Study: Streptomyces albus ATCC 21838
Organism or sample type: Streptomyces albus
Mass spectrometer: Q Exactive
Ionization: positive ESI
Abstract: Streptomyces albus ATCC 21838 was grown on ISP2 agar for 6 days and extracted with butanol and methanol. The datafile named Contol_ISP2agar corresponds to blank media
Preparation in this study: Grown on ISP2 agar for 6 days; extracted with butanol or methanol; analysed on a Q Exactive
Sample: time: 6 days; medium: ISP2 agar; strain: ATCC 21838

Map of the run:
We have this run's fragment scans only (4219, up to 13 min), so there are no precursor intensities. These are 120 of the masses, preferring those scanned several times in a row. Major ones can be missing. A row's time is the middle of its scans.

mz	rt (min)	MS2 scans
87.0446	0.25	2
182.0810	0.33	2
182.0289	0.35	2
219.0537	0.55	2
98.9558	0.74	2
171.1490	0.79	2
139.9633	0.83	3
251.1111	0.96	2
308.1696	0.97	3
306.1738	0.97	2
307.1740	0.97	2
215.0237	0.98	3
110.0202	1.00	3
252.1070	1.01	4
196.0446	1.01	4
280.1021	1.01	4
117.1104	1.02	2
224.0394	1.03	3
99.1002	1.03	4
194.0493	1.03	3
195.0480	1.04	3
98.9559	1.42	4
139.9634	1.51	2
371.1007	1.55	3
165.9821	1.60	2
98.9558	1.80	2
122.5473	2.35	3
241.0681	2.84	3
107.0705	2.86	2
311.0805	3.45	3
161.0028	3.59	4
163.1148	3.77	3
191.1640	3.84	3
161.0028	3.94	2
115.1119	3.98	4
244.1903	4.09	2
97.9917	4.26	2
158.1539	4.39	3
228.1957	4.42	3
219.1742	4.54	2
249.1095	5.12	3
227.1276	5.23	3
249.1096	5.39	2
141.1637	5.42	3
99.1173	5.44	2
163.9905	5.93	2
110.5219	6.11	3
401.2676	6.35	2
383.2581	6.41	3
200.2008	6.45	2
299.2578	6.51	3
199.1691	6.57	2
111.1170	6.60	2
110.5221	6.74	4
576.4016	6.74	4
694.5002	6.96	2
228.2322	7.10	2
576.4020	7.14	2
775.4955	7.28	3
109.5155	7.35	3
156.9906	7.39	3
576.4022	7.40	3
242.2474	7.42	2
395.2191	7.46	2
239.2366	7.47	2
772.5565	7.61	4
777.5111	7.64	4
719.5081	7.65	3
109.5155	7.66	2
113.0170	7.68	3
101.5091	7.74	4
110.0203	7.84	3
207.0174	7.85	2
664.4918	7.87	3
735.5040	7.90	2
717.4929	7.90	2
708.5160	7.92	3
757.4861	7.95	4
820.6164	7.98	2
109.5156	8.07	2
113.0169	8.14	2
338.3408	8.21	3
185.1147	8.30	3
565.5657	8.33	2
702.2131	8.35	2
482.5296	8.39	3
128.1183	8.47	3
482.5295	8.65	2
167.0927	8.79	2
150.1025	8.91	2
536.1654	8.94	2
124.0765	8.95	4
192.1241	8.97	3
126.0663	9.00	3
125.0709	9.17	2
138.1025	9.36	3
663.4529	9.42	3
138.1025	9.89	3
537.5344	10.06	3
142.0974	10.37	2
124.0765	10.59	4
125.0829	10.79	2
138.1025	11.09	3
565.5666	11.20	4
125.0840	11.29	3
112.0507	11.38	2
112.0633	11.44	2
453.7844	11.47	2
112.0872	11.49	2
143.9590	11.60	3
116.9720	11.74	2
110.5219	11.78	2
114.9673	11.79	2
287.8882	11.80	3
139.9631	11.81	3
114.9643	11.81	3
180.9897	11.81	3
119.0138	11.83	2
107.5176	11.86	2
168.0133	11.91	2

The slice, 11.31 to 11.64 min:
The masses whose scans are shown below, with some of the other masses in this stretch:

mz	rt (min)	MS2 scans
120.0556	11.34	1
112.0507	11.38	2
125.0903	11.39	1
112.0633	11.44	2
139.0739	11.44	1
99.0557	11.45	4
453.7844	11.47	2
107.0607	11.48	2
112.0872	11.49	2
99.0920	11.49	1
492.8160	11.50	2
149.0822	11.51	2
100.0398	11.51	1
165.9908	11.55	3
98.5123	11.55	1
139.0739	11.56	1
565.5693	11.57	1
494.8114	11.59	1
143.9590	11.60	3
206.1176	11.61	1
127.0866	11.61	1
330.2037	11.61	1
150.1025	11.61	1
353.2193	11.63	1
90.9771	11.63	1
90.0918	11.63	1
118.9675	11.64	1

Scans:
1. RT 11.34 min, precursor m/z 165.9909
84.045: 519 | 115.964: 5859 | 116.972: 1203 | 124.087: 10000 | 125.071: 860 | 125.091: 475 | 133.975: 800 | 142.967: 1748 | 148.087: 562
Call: No confident formula. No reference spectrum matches.

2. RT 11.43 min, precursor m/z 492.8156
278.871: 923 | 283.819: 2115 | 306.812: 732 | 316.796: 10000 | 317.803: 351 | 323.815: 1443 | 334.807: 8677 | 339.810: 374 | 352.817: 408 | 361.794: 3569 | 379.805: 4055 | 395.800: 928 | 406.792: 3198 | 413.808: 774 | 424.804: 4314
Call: Likely inorganic or metal-containing ion.

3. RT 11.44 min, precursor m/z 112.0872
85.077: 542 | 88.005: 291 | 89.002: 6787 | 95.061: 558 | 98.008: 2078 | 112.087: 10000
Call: Likely formula C5H9N3 ([M+H]+, ion C5H10N3+).

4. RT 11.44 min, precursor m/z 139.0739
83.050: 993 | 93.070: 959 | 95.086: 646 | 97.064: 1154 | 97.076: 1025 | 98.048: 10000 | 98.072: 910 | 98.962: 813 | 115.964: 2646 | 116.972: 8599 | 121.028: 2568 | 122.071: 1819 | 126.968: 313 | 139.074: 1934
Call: Mass differences fit C2H2O to 97.064. Low-mass fragments fit 122.071 C6H8N3+, 97.076 C5H9N2+, 95.086 C7H11+, 93.070 C7H9+, 83.050 C5H7O+. No confident formula. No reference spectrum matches.

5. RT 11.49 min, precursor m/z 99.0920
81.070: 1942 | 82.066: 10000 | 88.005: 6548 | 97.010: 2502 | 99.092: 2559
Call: Best ion formula, uncertain: C5H11N2+.

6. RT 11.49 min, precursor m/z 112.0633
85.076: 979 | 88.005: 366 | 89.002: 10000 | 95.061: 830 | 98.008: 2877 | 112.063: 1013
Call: Low-mass fragments fit 95.061 C5H7N2+. No confident formula. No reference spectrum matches.

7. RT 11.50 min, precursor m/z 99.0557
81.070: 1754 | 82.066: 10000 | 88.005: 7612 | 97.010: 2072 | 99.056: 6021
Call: Composition C4H7N2O+; not identified further. May be an in-source fragment. Much of the strong signal is not assigned to this ion.

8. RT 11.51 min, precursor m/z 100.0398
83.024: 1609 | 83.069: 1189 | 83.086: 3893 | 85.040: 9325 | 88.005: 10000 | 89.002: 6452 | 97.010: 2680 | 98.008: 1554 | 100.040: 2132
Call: No confident formula. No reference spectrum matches.

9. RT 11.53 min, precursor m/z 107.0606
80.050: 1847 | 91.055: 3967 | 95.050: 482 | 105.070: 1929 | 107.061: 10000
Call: Best ion formula, uncertain: C6H7N2+. May be an in-source fragment.

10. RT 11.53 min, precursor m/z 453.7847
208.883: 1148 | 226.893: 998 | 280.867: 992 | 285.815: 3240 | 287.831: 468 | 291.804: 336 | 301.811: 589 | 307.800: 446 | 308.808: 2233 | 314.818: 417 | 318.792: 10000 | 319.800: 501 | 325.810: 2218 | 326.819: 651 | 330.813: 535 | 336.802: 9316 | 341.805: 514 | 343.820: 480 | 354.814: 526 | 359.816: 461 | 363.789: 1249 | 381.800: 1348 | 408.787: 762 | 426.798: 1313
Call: Likely inorganic or metal-containing ion.

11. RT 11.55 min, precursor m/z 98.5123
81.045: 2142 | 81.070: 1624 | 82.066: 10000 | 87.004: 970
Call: No confident formula. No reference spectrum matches.

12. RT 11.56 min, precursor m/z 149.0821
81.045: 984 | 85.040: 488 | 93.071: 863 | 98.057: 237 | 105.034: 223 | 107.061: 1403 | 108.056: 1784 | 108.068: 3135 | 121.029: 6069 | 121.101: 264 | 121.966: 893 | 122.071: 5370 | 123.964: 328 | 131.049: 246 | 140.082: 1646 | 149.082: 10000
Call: Likely formula C7H8N4 ([M+H]+, ion C7H9N4+).
Annotated peaks:
- m/z 81.045 C4H5N2+ loss of C3H4N2
- m/z 107.061 C6H7N2+ loss of CH2N2
- m/z 108.056 C5H6N3+ loss of C2H3N
- m/z 108.068 C6H8N2+•
- m/z 122.071 C6H8N3+ loss of HCN
- m/z 149.082 C7H9N4+ (precursor)

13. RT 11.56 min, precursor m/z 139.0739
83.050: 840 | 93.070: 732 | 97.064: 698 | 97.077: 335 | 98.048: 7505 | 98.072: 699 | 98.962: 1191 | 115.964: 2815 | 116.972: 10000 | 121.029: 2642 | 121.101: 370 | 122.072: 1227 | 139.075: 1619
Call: Low-mass fragments fit 93.070 C7H9+, 83.050 C5H7O+. No confident formula. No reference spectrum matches.

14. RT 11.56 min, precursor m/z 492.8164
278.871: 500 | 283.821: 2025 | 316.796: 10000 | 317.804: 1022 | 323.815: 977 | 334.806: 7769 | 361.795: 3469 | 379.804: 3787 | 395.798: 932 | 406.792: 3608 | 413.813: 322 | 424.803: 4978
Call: Likely inorganic or metal-containing ion.

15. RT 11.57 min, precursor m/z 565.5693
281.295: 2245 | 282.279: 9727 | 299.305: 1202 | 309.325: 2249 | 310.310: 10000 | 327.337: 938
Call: [M+H]+ of C36H72N2O2; a weak lead is N-[2-(hexadecanoylamino)ethyl]octadecanamide, CCCCCCCCCCCCCCCCCC(=O)NCCNC(=O)CCCCCCCCCCCCCCC or something close to it.
Annotated peaks:
- m/z 281.295 C18H37N2+
- m/z 282.279 C18H36NO+
- m/z 299.305 C18H39N2O+
- m/z 310.310 C20H40NO+
- m/z 327.337 C20H43N2O+

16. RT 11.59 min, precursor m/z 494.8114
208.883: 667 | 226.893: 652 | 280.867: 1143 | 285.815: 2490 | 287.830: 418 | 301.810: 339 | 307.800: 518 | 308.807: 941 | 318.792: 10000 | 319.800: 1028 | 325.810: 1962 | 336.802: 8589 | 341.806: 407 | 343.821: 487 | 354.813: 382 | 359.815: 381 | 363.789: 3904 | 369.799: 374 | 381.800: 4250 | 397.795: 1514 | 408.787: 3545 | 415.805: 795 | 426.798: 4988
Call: Likely inorganic or metal-containing ion.

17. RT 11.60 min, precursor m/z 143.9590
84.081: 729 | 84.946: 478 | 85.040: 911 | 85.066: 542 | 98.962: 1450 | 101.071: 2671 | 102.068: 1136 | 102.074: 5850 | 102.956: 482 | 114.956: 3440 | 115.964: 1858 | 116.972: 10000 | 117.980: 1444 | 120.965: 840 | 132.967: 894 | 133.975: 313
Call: Likely inorganic or metal-containing ion.

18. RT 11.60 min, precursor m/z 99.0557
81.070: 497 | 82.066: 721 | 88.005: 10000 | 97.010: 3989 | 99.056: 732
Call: Composition C4H7N2O+; not identified further. May be an in-source fragment. Much of the strong signal is not assigned to this ion.

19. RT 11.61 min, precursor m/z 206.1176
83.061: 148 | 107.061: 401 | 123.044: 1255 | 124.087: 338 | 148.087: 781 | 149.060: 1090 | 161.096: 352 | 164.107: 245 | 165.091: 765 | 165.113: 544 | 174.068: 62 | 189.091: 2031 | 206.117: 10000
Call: Composition C12H16NO2+; not identified further.
Annotated peaks:
- m/z 123.044 C7H7O2+ loss of C5H9N
- m/z 149.060 C9H9O2+ loss of C3H7N
- m/z 161.096 C11H13O+ loss of CH3NO
- m/z 164.107 C10H14NO+ loss of C2H2O
- m/z 165.091 C10H13O2+ loss of C2H3N
- m/z 189.091 C12H13O2+ loss of NH3
- m/z 206.117 C12H16NO2+ (precursor)

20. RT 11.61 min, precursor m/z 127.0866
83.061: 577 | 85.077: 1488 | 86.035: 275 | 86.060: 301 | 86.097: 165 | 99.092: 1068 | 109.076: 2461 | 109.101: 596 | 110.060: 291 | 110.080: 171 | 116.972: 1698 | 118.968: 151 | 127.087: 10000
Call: Composition C6H11N2O+; not identified further.
Annotated peaks:
- m/z 83.061 C4H7N2+ loss of C2H4O
- m/z 85.077 C4H9N2+ loss of C2H2O
- m/z 86.060 C4H8NO+ loss of C2H3N
- m/z 99.092 C5H11N2+ loss of CO
- m/z 109.076 C6H9N2+ loss of H2O
- m/z 110.060 C6H8NO+ loss of NH3
- m/z 127.087 C6H11N2O+ (precursor)

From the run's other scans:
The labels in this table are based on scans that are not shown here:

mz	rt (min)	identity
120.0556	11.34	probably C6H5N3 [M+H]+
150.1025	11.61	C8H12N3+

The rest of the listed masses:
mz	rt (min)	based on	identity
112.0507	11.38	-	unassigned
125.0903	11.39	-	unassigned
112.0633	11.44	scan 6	unassigned
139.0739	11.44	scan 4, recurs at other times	unassigned (perhaps background, or a peak's tail)
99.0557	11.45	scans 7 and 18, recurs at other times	probably C4H7N2O+ (the spectrum may be mixed) (perhaps background, or a peak's tail)
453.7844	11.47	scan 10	probably an inorganic or metal-containing ion
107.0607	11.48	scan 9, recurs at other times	tentatively C6H7N2+ (perhaps background, or a peak's tail)
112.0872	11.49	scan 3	probably C5H9N3 [M+H]+
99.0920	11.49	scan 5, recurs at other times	tentatively C5H11N2+ (perhaps background, or a peak's tail)
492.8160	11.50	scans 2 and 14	probably an inorganic or metal-containing ion
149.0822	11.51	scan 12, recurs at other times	probably C7H8N4 [M+H]+ (perhaps background, or a peak's tail)
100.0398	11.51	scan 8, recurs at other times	unassigned (perhaps background, or a peak's tail)
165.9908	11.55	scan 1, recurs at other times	unassigned (perhaps background, or a peak's tail)
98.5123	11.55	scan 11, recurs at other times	unassigned (perhaps background, or a peak's tail)
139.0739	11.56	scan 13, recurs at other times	unassigned (perhaps background, or a peak's tail)
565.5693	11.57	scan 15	tentatively N-[2-(hexadecanoylamino)ethyl]octadecanamide or an isomer, C36H72N2O2 [M+H]+, usually a lab contaminant
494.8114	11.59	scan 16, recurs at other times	probably an inorganic or metal-containing ion (perhaps background, or a peak's tail)
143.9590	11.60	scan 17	probably an inorganic or metal-containing ion
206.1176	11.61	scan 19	C12H16NO2+
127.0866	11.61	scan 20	C6H11N2O+
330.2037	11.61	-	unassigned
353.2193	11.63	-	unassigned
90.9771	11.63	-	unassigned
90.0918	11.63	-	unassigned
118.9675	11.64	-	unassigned